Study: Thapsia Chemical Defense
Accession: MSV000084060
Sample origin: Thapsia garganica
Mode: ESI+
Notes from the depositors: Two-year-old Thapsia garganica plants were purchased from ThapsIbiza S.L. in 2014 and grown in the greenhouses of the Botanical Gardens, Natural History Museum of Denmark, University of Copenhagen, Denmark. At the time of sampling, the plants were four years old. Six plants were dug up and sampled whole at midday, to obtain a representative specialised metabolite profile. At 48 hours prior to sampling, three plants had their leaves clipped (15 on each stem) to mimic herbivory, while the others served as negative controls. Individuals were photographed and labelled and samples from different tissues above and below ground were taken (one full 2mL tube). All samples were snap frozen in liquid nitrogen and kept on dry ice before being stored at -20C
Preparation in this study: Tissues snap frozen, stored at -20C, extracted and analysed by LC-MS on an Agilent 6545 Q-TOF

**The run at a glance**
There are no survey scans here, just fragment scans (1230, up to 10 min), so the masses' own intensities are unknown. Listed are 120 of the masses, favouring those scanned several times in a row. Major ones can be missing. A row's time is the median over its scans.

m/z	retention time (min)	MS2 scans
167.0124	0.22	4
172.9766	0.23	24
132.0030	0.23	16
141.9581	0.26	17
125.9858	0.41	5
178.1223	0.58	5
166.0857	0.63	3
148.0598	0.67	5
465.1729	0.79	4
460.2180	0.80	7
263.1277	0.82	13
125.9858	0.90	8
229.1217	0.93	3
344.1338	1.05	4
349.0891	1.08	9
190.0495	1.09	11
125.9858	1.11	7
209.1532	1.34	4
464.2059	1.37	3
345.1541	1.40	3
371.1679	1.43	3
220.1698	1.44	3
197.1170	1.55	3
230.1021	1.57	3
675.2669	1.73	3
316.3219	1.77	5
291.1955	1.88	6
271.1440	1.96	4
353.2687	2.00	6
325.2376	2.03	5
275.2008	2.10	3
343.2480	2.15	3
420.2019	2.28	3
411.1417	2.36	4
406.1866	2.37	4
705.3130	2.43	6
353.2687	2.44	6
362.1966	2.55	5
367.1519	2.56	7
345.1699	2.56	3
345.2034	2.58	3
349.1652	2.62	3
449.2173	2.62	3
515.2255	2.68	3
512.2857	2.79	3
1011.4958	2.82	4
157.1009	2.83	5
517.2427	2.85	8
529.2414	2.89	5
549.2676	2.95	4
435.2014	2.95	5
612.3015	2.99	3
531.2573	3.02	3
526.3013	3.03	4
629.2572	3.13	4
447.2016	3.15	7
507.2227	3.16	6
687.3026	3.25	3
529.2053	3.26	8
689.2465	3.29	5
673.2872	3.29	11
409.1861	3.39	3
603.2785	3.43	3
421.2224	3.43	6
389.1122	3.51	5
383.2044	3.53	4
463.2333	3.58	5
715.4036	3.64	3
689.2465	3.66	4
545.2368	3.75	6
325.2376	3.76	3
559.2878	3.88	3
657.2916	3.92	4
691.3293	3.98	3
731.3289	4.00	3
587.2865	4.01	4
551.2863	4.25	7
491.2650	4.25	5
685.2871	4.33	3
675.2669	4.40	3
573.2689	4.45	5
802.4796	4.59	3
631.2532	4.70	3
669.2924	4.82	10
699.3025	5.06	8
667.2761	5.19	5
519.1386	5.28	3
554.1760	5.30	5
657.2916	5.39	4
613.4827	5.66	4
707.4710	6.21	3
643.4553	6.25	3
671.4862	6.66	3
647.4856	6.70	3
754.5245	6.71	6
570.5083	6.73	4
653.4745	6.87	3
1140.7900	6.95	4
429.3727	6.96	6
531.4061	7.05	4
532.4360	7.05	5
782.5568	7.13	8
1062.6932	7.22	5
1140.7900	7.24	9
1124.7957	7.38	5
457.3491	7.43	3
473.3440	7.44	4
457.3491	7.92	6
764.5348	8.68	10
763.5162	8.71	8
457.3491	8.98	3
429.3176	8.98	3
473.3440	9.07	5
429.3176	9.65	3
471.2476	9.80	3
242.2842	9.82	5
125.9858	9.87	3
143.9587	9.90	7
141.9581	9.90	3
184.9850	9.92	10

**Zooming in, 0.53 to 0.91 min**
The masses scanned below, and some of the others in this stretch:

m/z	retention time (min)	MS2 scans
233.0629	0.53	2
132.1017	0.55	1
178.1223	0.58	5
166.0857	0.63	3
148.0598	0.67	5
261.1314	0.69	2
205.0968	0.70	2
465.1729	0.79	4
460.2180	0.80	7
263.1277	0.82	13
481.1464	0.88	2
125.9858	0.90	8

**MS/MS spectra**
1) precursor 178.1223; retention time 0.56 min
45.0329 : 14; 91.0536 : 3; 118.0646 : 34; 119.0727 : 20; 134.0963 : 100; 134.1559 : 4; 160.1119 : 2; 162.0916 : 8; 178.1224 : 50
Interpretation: Assigned product ions: 134.0963 C9H12N+, 118.0646 C8H8N+, 45.0329 C2H5O+. C11H16NO+; most likely C11H15NO as [M+H]+. No structure assigned. Confidence 0.93.

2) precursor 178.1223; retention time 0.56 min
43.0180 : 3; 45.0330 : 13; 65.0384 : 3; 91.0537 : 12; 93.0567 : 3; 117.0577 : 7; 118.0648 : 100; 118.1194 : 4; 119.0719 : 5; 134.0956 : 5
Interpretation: Ion formula C11H16NO+; adduct and structure open. Confidence 0.98.

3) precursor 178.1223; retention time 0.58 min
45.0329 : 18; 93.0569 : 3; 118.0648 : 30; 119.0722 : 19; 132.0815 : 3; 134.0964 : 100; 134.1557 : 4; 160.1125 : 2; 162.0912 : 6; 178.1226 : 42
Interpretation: Fragment formulas: 162.0912 C10H12NO+, 134.0964 C9H12N+, 118.0648 C8H8N+, 45.0329 C2H5O+. C11H16NO+; most likely C11H15NO as [M+H]+. No structure assigned. Confidence 0.92.

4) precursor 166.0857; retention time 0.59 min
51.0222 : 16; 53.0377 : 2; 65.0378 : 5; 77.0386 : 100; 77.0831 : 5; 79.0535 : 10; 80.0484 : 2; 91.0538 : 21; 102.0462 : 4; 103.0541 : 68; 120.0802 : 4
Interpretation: Fragments: 103.0541 C8H7+, 91.0538 C7H7+, 77.0386 C6H5+, 51.0222 C4H3+. Ion formula C9H12NO2+; adduct and structure open. Confidence 0.92.

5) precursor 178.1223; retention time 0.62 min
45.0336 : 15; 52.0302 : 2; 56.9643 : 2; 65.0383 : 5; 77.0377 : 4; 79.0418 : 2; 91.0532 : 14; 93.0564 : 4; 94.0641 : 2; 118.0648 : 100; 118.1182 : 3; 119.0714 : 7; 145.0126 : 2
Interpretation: Fragment formulas: 118.0648 C8H8N+, 45.0336 C2H5O+. Ion formula C11H16NO+; adduct and structure open. Confidence 0.98.

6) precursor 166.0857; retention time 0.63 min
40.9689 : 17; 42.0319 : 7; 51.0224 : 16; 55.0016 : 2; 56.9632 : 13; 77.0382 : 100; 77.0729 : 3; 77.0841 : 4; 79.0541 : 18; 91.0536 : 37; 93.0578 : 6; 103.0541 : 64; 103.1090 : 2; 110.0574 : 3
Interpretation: Assigned product ions: 103.0541 C8H7+, 91.0536 C7H7+, 77.0382 C6H5+. Ion formula C9H12NO2+; adduct and structure open. Confidence 0.92.

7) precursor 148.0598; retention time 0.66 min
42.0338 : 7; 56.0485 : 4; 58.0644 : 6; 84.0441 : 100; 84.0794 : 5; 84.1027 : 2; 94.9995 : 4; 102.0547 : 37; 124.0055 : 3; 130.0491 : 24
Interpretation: Assigned product ions: 130.0491 C5H8NO3+, 102.0547 C4H8NO2+, 84.0441 C4H6NO+, 56.0485 C3H6N+. glutamic acid, C5H9NO4, [M+H]+, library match (level 2). SMILES NC(CCC(=O)O)C(=O)O. Belongs to Organic acids and derivatives / Carboxylic acids and derivatives.

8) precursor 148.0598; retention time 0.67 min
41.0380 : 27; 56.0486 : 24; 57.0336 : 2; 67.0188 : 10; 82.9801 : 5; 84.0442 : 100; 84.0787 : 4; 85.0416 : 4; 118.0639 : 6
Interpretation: Fragments: 84.0442 C4H6NO+, 67.0188 C4H3O+, 56.0486 C3H6N+, 41.0380 C3H5+. C5H9NO4, seen as [M+H]+; assigned to glutamic acid, NC(CCC(=O)O)C(=O)O. Confidence 0.91. Class: Carboxylic acids and derivatives.
Candidates for C5H9NO4 [M+H]+, with the chance of each: glutamic acid, NC(CCC(=O)O)C(=O)O, p=91% | none of these, p=9%

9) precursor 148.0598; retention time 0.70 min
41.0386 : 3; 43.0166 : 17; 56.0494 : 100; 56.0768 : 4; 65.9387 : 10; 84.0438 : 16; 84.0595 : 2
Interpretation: Assigned ions: 56.0494 C3H6N+, 43.0166 C2H3O+. Likely glutamic acid, NC(CCC(=O)O)C(=O)O (C5H9NO4, [M+H]+). Confidence 0.89. Class: Carboxylic acids and derivatives.
Candidates for C5H9NO4 [M+H]+, with the chance of each: glutamic acid, NC(CCC(=O)O)C(=O)O, p=89% | none of these, p=11%

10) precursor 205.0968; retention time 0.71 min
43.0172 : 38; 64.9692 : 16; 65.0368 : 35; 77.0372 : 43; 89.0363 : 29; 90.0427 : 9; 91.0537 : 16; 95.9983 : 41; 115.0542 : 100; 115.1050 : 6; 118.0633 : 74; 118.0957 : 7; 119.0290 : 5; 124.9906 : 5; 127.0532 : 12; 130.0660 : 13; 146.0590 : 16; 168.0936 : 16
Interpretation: C11H13N2O2+; most likely C11H12N2O2 as [M+H]+. No structure assigned. Confidence 0.86.
Candidates for C11H12N2O2 [M+H]+, with the chance of each: Tryptophan, NC(Cc1c[nH]c2ccccc12)C(=O)O, p=20% | none of these, p=80%

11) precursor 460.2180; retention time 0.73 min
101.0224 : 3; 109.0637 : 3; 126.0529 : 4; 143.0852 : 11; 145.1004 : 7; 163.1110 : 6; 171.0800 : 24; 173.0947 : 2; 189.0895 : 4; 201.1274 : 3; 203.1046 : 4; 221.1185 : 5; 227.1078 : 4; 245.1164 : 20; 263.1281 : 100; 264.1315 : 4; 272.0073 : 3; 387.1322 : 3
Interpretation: C21H34NO10+; most likely C21H30O10 as [M+NH4]+. No structure assigned. Confidence 0.97.

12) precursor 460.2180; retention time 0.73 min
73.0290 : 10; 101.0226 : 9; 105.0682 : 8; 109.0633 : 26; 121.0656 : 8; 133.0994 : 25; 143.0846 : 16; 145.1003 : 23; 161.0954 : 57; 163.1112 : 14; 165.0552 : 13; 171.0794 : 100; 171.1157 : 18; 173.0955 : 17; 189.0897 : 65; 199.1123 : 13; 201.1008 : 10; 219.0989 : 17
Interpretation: C21H34NO10+; most likely C21H30O10 as [M+NH4]+. No structure assigned. Confidence 0.84.

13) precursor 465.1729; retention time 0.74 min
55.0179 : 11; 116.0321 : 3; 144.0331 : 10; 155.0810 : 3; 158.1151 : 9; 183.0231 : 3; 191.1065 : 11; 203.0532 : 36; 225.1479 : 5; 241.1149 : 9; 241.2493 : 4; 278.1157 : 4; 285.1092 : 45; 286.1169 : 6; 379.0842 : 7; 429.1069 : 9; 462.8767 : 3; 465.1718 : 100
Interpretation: Comes out with scan 11, and together they fit one molecule, C21H30O10, as [M+NH4]+ there and [M+Na]+ here. So this ion is probably C21H30NaO10+.

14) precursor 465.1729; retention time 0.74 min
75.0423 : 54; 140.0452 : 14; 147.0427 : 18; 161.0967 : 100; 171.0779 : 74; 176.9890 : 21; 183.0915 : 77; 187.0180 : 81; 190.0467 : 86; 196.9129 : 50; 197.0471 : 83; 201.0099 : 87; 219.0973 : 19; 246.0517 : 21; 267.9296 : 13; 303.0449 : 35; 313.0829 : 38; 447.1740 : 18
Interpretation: Elutes with scan 11, and the two masses fit one molecule, C21H30O10, as [M+NH4]+ there and [M+Na]+ here. The ion is then C21H30NaO10+.

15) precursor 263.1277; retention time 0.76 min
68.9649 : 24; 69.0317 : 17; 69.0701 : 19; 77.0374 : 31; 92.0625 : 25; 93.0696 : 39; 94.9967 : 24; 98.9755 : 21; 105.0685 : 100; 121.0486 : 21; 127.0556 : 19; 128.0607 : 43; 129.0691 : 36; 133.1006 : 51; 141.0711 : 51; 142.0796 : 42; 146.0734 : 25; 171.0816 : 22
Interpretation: C15H19O4+; most likely C15H18O4 as [M+H]+. No structure assigned. Confidence 0.94.

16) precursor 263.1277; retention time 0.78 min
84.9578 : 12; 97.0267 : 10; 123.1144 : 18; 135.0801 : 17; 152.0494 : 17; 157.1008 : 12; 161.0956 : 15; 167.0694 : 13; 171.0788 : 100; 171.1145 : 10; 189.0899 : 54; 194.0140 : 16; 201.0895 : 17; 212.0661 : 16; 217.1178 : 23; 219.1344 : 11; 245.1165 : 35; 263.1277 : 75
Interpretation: Fragments: 245.1165 C15H17O3+, 189.0899 C12H13O2+, 171.0788 C12H11O+. Ion formula C15H19O4+; adduct and structure open. Confidence 1.00.
Candidates for C15H18O4 [M+H]+, with the chance of each: Austricine, CC1=CC(=O)C2=C(C)CC(O)C3C(C)C(=O)OC3C12, p=14% | CC1=C2C(=O)C=C(CO)C2C2OC(=O)C(C)C2CC1, p=6% | C=C1CC(=O)C2=C(C)CC(O)C3C(C)C(=O)OC3C12, p=4% | CC1=CC(=O)C2=C(C)CC3OC(=O)C(C)C3C(O)C12, p=3% | none of these, p=73%

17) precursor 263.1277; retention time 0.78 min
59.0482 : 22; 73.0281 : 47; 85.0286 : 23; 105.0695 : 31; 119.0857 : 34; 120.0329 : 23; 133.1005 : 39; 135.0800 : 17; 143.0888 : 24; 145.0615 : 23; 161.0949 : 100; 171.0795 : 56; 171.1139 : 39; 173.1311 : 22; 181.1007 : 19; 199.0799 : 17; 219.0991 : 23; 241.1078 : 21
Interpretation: Assigned product ions: 171.0795 C12H11O+, 161.0949 C11H13O+, 133.1005 C10H13+, 73.0281 C3H5O2+. C15H19O4+; most likely C15H18O4 as [M+H]+. No structure assigned. Confidence 0.86.

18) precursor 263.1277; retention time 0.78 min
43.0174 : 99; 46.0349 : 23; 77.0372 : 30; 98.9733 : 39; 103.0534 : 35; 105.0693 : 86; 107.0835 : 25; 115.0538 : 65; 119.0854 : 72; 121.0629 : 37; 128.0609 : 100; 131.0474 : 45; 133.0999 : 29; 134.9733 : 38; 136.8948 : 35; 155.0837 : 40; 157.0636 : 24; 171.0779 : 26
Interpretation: Fragment formulas: 119.0854 C9H11+, 115.0538 C9H7+, 105.0693 C8H9+, 43.0174 C2H3O+. C15H19O4+; most likely C15H18O4 as [M+H]+. No structure assigned. Confidence 0.99.
Candidates for C15H18O4 [M+H]+, with the chance of each: CC1=C2C3OC(=O)C(C)C3C3OC3C2(C)CCC1=O, p=7% | Artemisin, CC1=C2C3OC(=O)C(C)C3C(O)CC2(C)C=CC1=O, p=4% | none of these, p=89%

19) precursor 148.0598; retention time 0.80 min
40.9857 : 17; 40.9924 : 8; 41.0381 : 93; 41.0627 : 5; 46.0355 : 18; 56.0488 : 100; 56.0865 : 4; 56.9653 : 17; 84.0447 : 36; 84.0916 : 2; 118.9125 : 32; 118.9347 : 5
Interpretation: Likely glutamic acid, NC(CCC(=O)O)C(=O)O (C5H9NO4, [M+H]+). Confidence 0.86. Class: Carboxylic acids and derivatives. This scan alone may not settle the call.
Candidates for C5H9NO4 [M+H]+, with the chance of each: glutamic acid, NC(CCC(=O)O)C(=O)O, p=86% | none of these, p=14%

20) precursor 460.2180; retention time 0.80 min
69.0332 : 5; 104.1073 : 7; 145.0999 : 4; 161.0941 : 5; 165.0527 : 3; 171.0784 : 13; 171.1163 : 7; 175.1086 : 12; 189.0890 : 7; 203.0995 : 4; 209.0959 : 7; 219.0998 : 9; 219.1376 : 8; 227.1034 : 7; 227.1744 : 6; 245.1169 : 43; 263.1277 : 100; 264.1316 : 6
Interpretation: Assigned product ions: 263.1277 C15H19O4+, 245.1169 C15H17O3+, 219.0998 C13H15O3+. C21H34NO10+; most likely C21H30O10 as [M+NH4]+. No structure assigned. Confidence 0.94.

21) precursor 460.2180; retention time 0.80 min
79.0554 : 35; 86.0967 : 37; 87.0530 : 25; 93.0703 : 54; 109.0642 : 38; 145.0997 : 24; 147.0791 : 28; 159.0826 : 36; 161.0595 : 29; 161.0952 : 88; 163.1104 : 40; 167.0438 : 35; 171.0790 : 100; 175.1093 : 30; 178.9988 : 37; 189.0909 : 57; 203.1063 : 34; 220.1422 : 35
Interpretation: Fragments: 189.0909 C12H13O2+, 171.0790 C12H11O+, 161.0952 C11H13O+, 93.0703 C7H9+. Tentative composition C21H34NO10+. Confidence 0.60.

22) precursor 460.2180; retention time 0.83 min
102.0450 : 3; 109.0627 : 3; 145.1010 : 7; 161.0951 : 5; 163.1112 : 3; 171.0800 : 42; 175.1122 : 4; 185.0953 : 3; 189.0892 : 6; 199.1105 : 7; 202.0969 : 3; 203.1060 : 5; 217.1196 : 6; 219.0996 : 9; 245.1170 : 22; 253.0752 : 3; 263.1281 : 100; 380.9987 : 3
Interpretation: Assigned ions: 263.1281 C15H19O4+, 171.0800 C12H11O+. C21H34NO10+; most likely C21H30O10 as [M+NH4]+. No structure assigned. Confidence 0.97.

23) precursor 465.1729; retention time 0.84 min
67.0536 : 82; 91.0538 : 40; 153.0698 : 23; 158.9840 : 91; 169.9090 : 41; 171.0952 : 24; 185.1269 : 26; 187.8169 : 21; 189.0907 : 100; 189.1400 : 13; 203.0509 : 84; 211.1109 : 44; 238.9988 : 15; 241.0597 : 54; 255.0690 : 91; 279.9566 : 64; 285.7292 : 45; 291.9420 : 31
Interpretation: Appears at about the same time as scan 11, and together they fit one molecule, C21H30O10, as [M+NH4]+ there and [M+Na]+ here. So this ion is probably C21H30NaO10+.

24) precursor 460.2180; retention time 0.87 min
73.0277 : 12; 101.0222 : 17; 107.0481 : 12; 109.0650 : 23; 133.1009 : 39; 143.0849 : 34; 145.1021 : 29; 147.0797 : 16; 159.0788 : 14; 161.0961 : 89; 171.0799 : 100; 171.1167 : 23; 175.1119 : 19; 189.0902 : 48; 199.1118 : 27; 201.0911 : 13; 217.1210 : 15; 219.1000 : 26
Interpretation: C21H34NO10+; most likely C21H30O10 as [M+NH4]+. No structure assigned. Confidence 0.84.

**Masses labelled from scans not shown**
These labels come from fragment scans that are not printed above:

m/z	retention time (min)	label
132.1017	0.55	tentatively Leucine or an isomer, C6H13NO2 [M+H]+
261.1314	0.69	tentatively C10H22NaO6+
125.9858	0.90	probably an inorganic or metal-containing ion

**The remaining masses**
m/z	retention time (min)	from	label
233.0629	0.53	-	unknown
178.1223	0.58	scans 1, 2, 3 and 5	probably C11H15NO [M+H]+
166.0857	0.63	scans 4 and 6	C9H12NO2+
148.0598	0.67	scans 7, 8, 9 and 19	putatively glutamic acid, C5H9NO4 [M+H]+
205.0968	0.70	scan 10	probably C11H12N2O2 [M+H]+
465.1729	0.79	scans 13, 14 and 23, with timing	probably [M+Na]+ of the molecule that gives 460.2180 (C21H30O10)
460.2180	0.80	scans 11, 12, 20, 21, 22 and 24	probably C21H30O10 [M+NH4]+
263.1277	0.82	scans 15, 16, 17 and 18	probably C15H18O4 [M+H]+
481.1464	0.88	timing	probably [M+K]+ of the molecule that gives 460.2180 (C21H30O10)

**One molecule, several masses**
- At 0.80 min, 3 masses probably come from one molecule, C21H30O10: 460.2180 [M+NH4]+, 465.1729 [M+Na]+ and 481.1464 [M+K]+.